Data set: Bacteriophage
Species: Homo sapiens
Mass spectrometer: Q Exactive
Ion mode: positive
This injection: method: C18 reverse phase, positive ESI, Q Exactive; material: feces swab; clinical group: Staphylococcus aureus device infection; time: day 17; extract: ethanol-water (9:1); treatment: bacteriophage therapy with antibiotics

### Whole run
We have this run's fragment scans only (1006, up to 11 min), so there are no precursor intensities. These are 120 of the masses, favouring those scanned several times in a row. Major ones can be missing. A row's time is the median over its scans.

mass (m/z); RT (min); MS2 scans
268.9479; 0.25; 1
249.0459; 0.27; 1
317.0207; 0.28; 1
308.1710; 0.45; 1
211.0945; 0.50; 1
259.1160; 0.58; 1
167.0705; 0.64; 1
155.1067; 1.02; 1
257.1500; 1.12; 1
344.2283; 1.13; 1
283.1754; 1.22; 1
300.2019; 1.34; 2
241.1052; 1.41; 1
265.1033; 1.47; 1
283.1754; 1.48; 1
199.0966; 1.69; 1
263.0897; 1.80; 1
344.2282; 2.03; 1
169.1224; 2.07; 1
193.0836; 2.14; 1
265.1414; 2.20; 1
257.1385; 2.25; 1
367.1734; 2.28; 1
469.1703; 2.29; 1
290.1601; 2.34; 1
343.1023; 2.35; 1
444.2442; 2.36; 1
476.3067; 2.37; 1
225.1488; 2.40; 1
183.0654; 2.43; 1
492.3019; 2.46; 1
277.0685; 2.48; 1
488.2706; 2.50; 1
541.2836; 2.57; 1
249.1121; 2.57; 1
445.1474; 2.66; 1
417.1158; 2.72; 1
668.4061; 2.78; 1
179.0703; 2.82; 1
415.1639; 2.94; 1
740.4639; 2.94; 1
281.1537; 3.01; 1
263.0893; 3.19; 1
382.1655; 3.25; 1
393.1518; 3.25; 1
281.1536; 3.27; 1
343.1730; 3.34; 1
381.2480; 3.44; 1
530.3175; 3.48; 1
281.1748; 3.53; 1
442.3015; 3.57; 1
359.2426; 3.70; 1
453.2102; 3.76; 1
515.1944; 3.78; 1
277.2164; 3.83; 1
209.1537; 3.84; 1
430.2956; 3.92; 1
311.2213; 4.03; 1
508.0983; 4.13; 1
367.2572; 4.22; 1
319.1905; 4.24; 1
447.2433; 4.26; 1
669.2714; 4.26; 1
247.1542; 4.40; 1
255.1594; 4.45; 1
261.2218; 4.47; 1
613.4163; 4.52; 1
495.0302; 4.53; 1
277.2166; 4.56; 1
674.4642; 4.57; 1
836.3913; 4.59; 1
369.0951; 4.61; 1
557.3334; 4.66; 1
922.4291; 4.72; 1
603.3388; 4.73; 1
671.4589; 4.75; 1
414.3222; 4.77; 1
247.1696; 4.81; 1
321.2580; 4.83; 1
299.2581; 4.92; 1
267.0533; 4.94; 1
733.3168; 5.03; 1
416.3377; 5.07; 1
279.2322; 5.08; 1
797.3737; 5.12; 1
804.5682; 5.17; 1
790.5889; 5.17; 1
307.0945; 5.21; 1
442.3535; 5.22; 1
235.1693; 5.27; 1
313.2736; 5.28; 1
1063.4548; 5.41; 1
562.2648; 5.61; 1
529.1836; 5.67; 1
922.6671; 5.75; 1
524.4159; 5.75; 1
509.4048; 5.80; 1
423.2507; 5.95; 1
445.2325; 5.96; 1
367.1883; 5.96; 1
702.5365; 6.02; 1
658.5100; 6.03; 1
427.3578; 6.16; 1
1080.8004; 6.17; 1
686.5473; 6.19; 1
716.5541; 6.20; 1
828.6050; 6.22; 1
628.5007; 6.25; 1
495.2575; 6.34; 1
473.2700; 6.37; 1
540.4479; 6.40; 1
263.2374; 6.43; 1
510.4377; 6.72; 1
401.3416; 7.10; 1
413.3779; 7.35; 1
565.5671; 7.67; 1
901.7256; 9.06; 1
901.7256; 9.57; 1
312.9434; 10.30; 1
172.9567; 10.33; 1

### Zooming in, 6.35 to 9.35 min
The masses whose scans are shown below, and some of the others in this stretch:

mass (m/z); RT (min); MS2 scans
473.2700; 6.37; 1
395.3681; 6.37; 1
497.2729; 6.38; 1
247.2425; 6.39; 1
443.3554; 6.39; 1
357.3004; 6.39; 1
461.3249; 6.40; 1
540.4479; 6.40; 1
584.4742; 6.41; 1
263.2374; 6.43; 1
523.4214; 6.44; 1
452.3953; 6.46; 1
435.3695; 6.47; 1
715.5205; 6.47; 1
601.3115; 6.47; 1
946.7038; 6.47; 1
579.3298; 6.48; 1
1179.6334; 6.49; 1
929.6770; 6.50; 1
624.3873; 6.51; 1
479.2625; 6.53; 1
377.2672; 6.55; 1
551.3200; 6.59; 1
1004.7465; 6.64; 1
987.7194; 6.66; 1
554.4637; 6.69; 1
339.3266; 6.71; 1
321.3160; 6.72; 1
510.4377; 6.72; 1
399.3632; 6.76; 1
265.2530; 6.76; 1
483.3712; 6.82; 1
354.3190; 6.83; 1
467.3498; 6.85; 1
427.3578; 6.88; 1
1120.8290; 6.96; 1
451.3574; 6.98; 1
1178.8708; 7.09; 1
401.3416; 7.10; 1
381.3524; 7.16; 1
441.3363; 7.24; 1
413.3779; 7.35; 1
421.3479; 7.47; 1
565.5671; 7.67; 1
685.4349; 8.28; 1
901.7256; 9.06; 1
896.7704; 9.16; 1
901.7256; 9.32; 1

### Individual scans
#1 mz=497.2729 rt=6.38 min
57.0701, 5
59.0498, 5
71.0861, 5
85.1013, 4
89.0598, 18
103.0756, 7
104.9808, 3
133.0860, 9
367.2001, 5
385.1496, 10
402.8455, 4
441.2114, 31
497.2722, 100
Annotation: Tentative composition C24H42NaO9+.
Peak assignments: 497.2722 precursor; 441.2114 C20H34NaO9+; 133.0860 C6H13O3+; 103.0756 C5H11O2+; 89.0598 C4H9O2+; 85.1013 C6H13+; 71.0861 C5H11+; 59.0498 C3H7O+; 57.0701 C4H9+

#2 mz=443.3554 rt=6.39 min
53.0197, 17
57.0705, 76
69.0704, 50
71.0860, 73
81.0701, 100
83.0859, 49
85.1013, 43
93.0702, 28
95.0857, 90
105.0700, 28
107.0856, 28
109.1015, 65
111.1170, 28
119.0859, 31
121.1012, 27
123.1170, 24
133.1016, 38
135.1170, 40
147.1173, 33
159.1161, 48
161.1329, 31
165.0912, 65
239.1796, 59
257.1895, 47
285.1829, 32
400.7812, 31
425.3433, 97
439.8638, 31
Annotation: Small ions: 165.0912 C10H13O2+, 161.1329 C12H17+, 147.1173 C11H15+, 135.1170 C10H15+, 133.1016 C10H13+, 123.1170 C9H15+, 121.1012 C9H13+, 119.0859 C9H11+, 111.1170 C8H15+, 109.1015 C8H13+, 107.0856 C8H11+, 105.0700 C8H9+, 95.0857 C7H11+, 93.0702 C7H9+, 85.1013 C6H13+, 83.0859 C6H11+, 81.0701 C6H9+, 71.0860 C5H11+, 69.0704 C5H9+, 57.0705 C4H9+.

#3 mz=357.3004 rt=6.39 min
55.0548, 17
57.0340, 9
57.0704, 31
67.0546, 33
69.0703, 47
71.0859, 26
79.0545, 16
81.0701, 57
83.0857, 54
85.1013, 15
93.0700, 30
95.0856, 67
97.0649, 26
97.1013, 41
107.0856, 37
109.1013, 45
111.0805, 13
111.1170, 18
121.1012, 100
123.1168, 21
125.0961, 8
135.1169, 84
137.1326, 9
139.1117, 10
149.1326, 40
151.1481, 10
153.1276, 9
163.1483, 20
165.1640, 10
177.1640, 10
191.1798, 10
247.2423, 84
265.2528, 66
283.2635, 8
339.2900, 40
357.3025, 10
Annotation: Tentatively the lipid MG 18:1 (C21H40O4, [M+H]+).
Peak assignments: 357.3025 precursor; 339.2900 C21H39O3+; 283.2635 C18H35O2+; 265.2528 C18H33O+; 247.2423 C18H31+; 191.1798 C14H23+; 177.1640 C13H21+; 165.1640 C12H21+; 163.1483 C12H19+; 153.1276 C10H17O+; 151.1481 C11H19+; 149.1326 C11H17+; 139.1117 C9H15O+; 137.1326 C10H17+; 135.1169 C10H15+; 125.0961 C8H13O+; 123.1168 C9H15+; 121.1012 C9H13+; 111.1170 C8H15+; 111.0805 C7H11O+; 109.1013 C8H13+; 107.0856 C8H11+; 97.1013 C7H13+; 97.0649 C6H9O+; 95.0856 C7H11+; 93.0700 C7H9+; 85.1013 C6H13+; 83.0857 C6H11+; 81.0701 C6H9+; 79.0545 C6H7+; 71.0859 C5H11+; 69.0703 C5H9+; 67.0546 C5H7+; 57.0704 C4H9+; 57.0340 C3H5O+; 55.0548 C4H7+

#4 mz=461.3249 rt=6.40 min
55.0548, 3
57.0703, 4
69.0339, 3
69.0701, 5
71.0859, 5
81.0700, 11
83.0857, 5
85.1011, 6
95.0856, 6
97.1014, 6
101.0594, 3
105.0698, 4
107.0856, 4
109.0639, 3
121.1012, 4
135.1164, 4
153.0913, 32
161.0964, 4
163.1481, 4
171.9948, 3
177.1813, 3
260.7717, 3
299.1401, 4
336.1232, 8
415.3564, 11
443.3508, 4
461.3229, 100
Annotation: Small ions: 163.1481 C12H19+, 153.0913 C9H13O2+, 121.1012 C9H13+, 107.0856 C8H11+, 105.0698 C8H9+, 101.0594 C5H9O2+, 97.1014 C7H13+, 95.0856 C7H11+, 85.1011 C6H13+, 83.0857 C6H11+, 81.0700 C6H9+, 71.0859 C5H11+, 69.0701 C5H9+, 69.0339 C4H5O+, 57.0703 C4H9+, 55.0548 C4H7+.

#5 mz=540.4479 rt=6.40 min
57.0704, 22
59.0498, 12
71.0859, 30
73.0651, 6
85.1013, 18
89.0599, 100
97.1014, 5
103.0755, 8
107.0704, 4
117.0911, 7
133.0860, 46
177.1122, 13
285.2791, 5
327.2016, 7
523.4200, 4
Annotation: Tentatively CCCCCCCCCCCCCCOCCOCCOCCOCCOCCOCCOCCO or a related isomer (C28H58O8, [M+NH4]+). Class: Organooxygen compounds.
Peak assignments: 523.4200 C28H59O8+; 327.2016 C14H31O8+; 285.2791 C18H37O2+; 117.0911 C6H13O2+; 107.0704 C4H11O3+; 103.0755 C5H11O2+; 97.1014 C7H13+; 85.1013 C6H13+; 73.0651 C4H9O+; 71.0859 C5H11+; 59.0498 C3H7O+; 57.0704 C4H9+
Ranked candidates for C28H58O8 [M+NH4]+: CCCCCCCCCCCCCCOCCOCCOCCOCCOCCOCCOCCO 0.29; CCCCCCCCCCCCOCC(C)OCC(C)OCCOCCOCCOCCOCCO 0.17; CCCCCCCCCCCCCOCC(C)OCCOCCOCCOCCOCCOCCO 0.10; something else 0.44

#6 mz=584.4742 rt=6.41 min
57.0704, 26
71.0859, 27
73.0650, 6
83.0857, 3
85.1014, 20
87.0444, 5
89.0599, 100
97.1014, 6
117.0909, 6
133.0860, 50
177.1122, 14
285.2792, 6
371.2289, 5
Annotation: Tentatively CCCCCCCCCCCCCCOCCOCCOCCOCCOCCOCCOCCOCCO or a related isomer (C30H62O9, [M+NH4]+). Class: Organooxygen compounds.
Peak assignments: 371.2289 C16H35O9+; 285.2792 C18H37O2+; 177.1122 C8H17O4+; 133.0860 C6H13O3+; 117.0909 C6H13O2+; 97.1014 C7H13+; 89.0599 C4H9O2+; 87.0444 C4H7O2+; 85.1014 C6H13+; 73.0650 C4H9O+; 71.0859 C5H11+; 57.0704 C4H9+

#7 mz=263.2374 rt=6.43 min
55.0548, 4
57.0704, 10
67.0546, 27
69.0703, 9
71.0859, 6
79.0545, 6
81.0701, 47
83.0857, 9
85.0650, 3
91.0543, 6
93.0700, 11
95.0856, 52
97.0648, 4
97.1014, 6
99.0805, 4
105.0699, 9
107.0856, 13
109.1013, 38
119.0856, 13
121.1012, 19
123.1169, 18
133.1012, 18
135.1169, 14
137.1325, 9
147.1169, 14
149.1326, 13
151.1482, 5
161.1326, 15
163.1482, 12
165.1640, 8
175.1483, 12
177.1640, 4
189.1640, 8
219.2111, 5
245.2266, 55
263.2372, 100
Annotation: The ion is C18H31O+. Class: Fatty Acyls.
Peak assignments: 263.2372 precursor; 245.2266 C18H29+; 219.2111 C16H27+; 189.1640 C14H21+; 177.1640 C13H21+; 175.1483 C13H19+; 165.1640 C12H21+; 163.1482 C12H19+; 161.1326 C12H17+; 151.1482 C11H19+; 149.1326 C11H17+; 147.1169 C11H15+; 137.1325 C10H17+; 135.1169 C10H15+; 133.1012 C10H13+; 123.1169 C9H15+; 121.1012 C9H13+; 119.0856 C9H11+; 109.1013 C8H13+; 107.0856 C8H11+; 105.0699 C8H9+; 99.0805 C6H11O+; 97.1014 C7H13+; 97.0648 C6H9O+; 95.0856 C7H11+; 93.0700 C7H9+; 91.0543 C7H7+; 85.0650 C5H9O+; 83.0857 C6H11+; 81.0701 C6H9+; 79.0545 C6H7+; 71.0859 C5H11+; 69.0703 C5H9+; 67.0546 C5H7+; 57.0704 C4H9+; 55.0548 C4H7+

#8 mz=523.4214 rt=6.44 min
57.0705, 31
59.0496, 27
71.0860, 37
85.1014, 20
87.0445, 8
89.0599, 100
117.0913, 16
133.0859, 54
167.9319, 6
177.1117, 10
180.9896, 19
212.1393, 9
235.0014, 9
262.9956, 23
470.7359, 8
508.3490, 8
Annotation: Elutes with scan 5, and together they fit one molecule, C28H58O8, as [M+NH4]+ there and [M+H]+ here. That would make the ion C28H59O8+.
Peak assignments: 117.0913 C6H13O2+; 87.0445 C4H7O2+; 85.1014 C6H13+; 71.0860 C5H11+; 59.0496 C3H7O+; 57.0705 C4H9+
Ranked candidates for C28H58O8 [M+H]+: CCCCCCCCCCCCCCOCCOCCOCCOCCOCCOCCOCCO 0.46; something else 0.54

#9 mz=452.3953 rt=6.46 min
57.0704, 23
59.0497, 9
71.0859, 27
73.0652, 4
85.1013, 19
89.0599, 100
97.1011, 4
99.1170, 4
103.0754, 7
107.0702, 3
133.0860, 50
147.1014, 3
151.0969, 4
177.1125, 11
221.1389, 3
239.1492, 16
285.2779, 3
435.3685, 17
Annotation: Tentatively CCCCCCCCCCCCCCOCCOCCOCCOCCOCCO or a related isomer (C24H50O6, [M+NH4]+). Class: Organooxygen compounds.
Peak assignments: 435.3685 C24H51O6+; 239.1492 C10H23O6+; 151.0969 C6H15O4+; 103.0754 C5H11O2+; 85.1013 C6H13+; 71.0859 C5H11+; 59.0497 C3H7O+; 57.0704 C4H9+

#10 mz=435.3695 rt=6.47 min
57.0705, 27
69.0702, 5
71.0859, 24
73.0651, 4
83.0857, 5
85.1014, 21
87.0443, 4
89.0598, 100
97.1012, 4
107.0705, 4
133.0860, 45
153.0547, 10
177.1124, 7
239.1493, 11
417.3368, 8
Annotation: Elutes with scan 9, and together they fit one molecule, C24H50O6, as [M+NH4]+ there and [M+H]+ here. Tentatively CCCCCCCCCCCCCCOCCOCCOCCOCCOCCO or a related isomer (C24H50O6, [M+H]+). Class: Organooxygen compounds.
Peak assignments: 239.1493 C10H23O6+; 97.1012 C7H13+; 85.1014 C6H13+; 83.0857 C6H11+; 71.0859 C5H11+; 69.0702 C5H9+; 57.0705 C4H9+

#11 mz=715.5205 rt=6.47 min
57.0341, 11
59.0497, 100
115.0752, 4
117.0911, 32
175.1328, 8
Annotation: [M+H]+ of C36H74O13; best candidate, uncertain: PPG (12), CC(O)COC(C)COC(C)COC(C)COC(C)COC(C)COC(C)COC(C)COC(C)COC(C)COC(C)COC(C)CO. Class: Organooxygen compounds.
Peak assignments: 175.1328 C9H19O3+; 117.0911 C6H13O2+; 59.0497 C3H7O+; 57.0341 C3H5O+
Ranked candidates for C36H74O13 [M+H]+: PPG (12), CC(O)COC(C)COC(C)COC(C)COC(C)COC(C)COC(C)COC(C)COC(C)COC(C)COC(C)COC(C)CO 0.70; something else 0.30

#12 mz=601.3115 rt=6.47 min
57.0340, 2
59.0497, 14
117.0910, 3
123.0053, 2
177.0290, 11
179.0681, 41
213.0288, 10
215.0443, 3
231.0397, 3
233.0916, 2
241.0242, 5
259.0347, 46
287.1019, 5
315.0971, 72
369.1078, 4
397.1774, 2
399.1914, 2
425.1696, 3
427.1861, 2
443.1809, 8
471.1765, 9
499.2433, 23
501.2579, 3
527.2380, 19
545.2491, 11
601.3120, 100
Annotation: Ion C28H51NaO10P+, likely [M+Na]+ of C28H51O10P; structure open.
Peak assignments: 601.3120 precursor; 545.2491 C24H43NaO10P+; 527.2380 C24H41NaO9P+; 501.2579 C23H43NaO8P+; 499.2433 C23H41NaO8P+; 471.1765 C20H33NaO9P+; 443.1809 C19H33NaO8P+; 425.1696 C19H31NaO7P+; 369.1078 C15H23NaO7P+; 315.0971 C12H21NaO6P+; 287.1019 C11H21NaO5P+; 259.0347 C8H13NaO6P+; 241.0242 C8H11NaO5P+; 213.0288 C7H11NaO4P+; 179.0681 C8H12NaO3+; 177.0290 C4H11NaO4P+; 117.0910 C6H13O2+; 59.0497 C3H7O+

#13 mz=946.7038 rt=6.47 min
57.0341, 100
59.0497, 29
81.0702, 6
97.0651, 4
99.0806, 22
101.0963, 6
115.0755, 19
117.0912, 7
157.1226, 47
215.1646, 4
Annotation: Small ions: 157.1226 C9H17O2+, 117.0912 C6H13O2+, 115.0755 C6H11O2+, 101.0963 C6H13O+, 99.0806 C6H11O+, 81.0702 C6H9+, 59.0497 C3H7O+, 57.0341 C3H5O+.

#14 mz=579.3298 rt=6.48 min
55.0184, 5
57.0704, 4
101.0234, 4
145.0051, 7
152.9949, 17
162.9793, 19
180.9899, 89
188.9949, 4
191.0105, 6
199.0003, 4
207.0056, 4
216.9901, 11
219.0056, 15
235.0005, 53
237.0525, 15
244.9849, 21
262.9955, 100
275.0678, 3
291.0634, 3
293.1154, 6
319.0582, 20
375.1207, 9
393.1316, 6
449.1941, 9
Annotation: Comes out with scan 12, and together they fit one molecule, C28H51O10P, as [M+Na]+ there and [M+H]+ here. So this ion is probably C28H52O10P+.
Peak assignments: 449.1941 C20H34O9P+; 393.1316 C16H26O9P+; 293.1154 C12H22O6P+; 262.9955 C8H8O8P+; 244.9849 C8H6O7P+; 237.0525 C8H14O6P+; 235.0005 C7H8O7P+; 219.0056 C7H8O6P+; 216.9901 C7H6O6P+; 207.0056 C6H8O6P+; 191.0105 C6H8O5P+; 188.9949 C6H6O5P+; 180.9899 C4H6O6P+; 162.9793 C4H4O5P+; 152.9949 C3H6O5P+; 145.0051 C5H6O3P+; 57.0704 C4H9+; 55.0184 C3H3O+
Ranked candidates for C28H51O10P [M+H]+: CCCCOC(=O)CC(C(=O)OCCCC)P(=O)(OCCCC)C(CC(=O)OCCCC)C(=O)OCCCC (in silico) 0.18; something else 0.82

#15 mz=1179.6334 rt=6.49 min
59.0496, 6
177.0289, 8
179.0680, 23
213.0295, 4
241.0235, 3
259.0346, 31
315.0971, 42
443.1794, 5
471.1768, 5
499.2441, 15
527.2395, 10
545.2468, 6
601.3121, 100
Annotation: Elutes with scan 12, and together they fit one molecule, C28H51O10P, as [M+Na]+ there and [2M+Na]+ here. That would make the ion C56H102NaO20P2+.
Peak assignments: 443.1794 C35H23+; 315.0971 C12H21NaO6P+; 259.0346 C8H13NaO6P+; 213.0295 C7H11NaO4P+; 179.0680 C8H12NaO3+; 177.0289 C4H11NaO4P+; 59.0496 C3H7O+

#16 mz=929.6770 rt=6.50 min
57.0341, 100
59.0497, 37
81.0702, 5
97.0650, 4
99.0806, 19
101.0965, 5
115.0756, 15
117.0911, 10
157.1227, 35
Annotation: Small ions: 157.1227 C9H17O2+, 117.0911 C6H13O2+, 115.0756 C6H11O2+, 101.0965 C6H13O+, 99.0806 C6H11O+, 81.0702 C6H9+, 59.0497 C3H7O+, 57.0341 C3H5O+.

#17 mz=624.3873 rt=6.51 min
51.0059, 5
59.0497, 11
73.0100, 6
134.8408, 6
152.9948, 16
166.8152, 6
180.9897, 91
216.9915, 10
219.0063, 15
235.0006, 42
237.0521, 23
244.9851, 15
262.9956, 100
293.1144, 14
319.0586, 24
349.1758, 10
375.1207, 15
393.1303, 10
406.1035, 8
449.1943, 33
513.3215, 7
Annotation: Tentative composition C30H59NO10P+.
Peak assignments: 319.0586 C12H16O8P+; 293.1144 C12H22O6P+; 262.9956 C8H8O8P+; 244.9851 C8H6O7P+; 237.0521 C8H14O6P+; 235.0006 C7H8O7P+; 219.0063 C7H8O6P+; 180.9897 C4H6O6P+; 152.9948 C3H6O5P+; 59.0497 C3H7O+

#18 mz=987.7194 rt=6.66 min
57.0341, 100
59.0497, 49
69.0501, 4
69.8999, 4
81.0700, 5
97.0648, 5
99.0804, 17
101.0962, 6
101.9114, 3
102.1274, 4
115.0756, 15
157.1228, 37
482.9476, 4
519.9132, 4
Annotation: Small ions: 157.1228 C9H17O2+, 115.0756 C6H11O2+, 101.0962 C6H13O+, 99.0804 C6H11O+, 59.0497 C3H7O+, 57.0341 C3H5O+.

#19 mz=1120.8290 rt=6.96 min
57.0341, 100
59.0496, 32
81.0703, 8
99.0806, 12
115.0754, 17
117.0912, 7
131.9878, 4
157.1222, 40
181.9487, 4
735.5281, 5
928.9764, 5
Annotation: Small ions: 157.1222 C9H17O2+, 117.0912 C6H13O2+, 115.0754 C6H11O2+, 99.0806 C6H11O+, 81.0703 C6H9+, 59.0496 C3H7O+, 57.0341 C3H5O+.

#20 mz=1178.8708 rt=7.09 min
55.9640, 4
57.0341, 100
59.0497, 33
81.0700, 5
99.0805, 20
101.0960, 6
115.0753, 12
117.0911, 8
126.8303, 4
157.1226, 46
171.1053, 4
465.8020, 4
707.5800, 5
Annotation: Small ions: 157.1226 C9H17O2+, 117.0911 C6H13O2+, 115.0753 C6H11O2+, 101.0960 C6H13O+, 99.0805 C6H11O+, 81.0700 C6H9+, 59.0497 C3H7O+, 57.0341 C3H5O+.

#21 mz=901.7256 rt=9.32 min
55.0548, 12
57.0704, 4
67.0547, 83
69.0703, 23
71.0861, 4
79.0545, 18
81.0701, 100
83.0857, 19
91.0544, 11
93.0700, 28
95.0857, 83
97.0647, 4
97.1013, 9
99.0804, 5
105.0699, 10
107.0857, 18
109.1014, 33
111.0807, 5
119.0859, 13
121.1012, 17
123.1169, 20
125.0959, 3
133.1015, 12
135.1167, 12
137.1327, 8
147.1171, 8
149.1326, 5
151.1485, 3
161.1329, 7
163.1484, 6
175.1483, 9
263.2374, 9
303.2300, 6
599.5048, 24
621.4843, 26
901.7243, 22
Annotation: Tentative composition C57H98NaO6+.
Peak assignments: 901.7243 precursor; 621.4843 C39H66NaO4+; 599.5048 C39H67O4+; 303.2300 C18H32NaO2+; 263.2374 C18H31O+; 175.1483 C13H19+; 163.1484 C12H19+; 161.1329 C12H17+; 149.1326 C11H17+; 147.1171 C11H15+; 137.1327 C10H17+; 135.1167 C10H15+; 133.1015 C10H13+; 123.1169 C9H15+; 121.1012 C9H13+; 119.0859 C9H11+; 111.0807 C7H11O+; 109.1014 C8H13+; 107.0857 C8H11+; 105.0699 C8H9+; 99.0804 C6H11O+; 97.1013 C7H13+; 97.0647 C6H9O+; 95.0857 C7H11+; 93.0700 C7H9+; 91.0544 C7H7+; 83.0857 C6H11+; 81.0701 C6H9+; 79.0545 C6H7+; 71.0861 C5H11+; 69.0703 C5H9+; 67.0547 C5H7+; 57.0704 C4H9+; 55.0548 C4H7+

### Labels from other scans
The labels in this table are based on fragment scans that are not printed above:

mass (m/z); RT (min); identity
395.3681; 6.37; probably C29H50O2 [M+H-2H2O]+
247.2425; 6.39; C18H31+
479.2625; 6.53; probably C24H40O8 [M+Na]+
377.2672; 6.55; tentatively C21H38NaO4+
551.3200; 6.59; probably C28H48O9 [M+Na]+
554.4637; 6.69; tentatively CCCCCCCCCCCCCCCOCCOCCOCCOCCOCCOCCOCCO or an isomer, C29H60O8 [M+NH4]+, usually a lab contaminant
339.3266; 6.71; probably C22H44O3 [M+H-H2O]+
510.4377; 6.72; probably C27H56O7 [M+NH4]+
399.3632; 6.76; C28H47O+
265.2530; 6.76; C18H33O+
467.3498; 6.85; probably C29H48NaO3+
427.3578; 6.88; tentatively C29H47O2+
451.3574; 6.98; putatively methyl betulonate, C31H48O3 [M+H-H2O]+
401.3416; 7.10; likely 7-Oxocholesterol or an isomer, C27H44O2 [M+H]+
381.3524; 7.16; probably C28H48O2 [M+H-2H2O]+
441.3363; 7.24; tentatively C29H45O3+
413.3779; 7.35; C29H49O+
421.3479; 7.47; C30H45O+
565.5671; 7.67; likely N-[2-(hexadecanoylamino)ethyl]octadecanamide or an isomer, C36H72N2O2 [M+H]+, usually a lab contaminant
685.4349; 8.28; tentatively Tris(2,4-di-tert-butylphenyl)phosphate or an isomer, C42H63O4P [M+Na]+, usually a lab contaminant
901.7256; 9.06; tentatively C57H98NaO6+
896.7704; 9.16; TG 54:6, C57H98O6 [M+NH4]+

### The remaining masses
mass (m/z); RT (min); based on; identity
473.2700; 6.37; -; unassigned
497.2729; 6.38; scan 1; tentatively C24H42NaO9+
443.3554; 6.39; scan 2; unassigned
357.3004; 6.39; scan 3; tentatively MG 18:1, C21H40O4 [M+H]+
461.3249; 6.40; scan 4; unassigned
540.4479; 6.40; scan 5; tentatively CCCCCCCCCCCCCCOCCOCCOCCOCCOCCOCCOCCO or an isomer, C28H58O8 [M+NH4]+, usually a lab contaminant
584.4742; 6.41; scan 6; tentatively CCCCCCCCCCCCCCOCCOCCOCCOCCOCCOCCOCCOCCO or an isomer, C30H62O9 [M+NH4]+, usually a lab contaminant
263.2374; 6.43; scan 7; C18H31O+
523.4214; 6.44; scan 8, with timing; probably [M+H]+ of the molecule that gives 540.4479 (tentatively CCCCCCCCCCCCCCOCCOCCOCCOCCOCCOCCOCCO or an isomer), usually a lab contaminant
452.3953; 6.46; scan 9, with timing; probably [M+NH4]+ of the molecule that gives 435.3695 (tentatively CCCCCCCCCCCCCCOCCOCCOCCOCCOCCO or an isomer), usually a lab contaminant
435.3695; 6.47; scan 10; tentatively CCCCCCCCCCCCCCOCCOCCOCCOCCOCCO or an isomer, C24H50O6 [M+H]+, usually a lab contaminant
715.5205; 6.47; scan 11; tentatively PPG (12), C36H74O13 [M+H]+, usually a lab contaminant
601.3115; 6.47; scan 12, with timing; probably [M+Na]+ of the molecule that gives 579.3298 (C28H51O10P)
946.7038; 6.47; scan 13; unassigned
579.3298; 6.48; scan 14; probably C28H51O10P [M+H]+
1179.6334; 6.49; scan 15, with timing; probably [2M+Na]+ of the molecule that gives 579.3298 (C28H51O10P)
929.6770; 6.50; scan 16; unassigned
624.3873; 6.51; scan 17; tentatively C30H59NO10P+
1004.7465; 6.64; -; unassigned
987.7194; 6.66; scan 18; unassigned
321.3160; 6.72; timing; probably [M+H-2H2O]+ of the molecule that gives 339.3266 (C22H44O3)
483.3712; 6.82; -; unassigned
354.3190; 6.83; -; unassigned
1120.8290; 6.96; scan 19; unassigned
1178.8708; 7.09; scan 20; unassigned
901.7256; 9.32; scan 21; tentatively C57H98NaO6+

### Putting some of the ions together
- At 6.40 min, 2 masses probably come from one molecule, tentatively CCCCCCCCCCCCCCOCCOCCOCCOCCOCCOCCOCCO or an isomer (C28H58O8), usually a lab contaminant: 540.4479 [M+NH4]+ and 523.4214 [M+H]+.
- At 6.47 min, 2 masses probably come from one molecule, tentatively CCCCCCCCCCCCCCOCCOCCOCCOCCOCCO or an isomer (C24H50O6), usually a lab contaminant: 435.3695 [M+H]+ and 452.3953 [M+NH4]+.
- At 6.48 min, 3 masses probably come from one molecule, C28H51O10P: 579.3298 [M+H]+, 601.3115 [M+Na]+ and 1179.6334 [2M+Na]+.
- At 6.71 min, 2 masses probably come from one molecule, C22H44O3: 339.3266 [M+H-H2O]+ and 321.3160 [M+H-2H2O]+.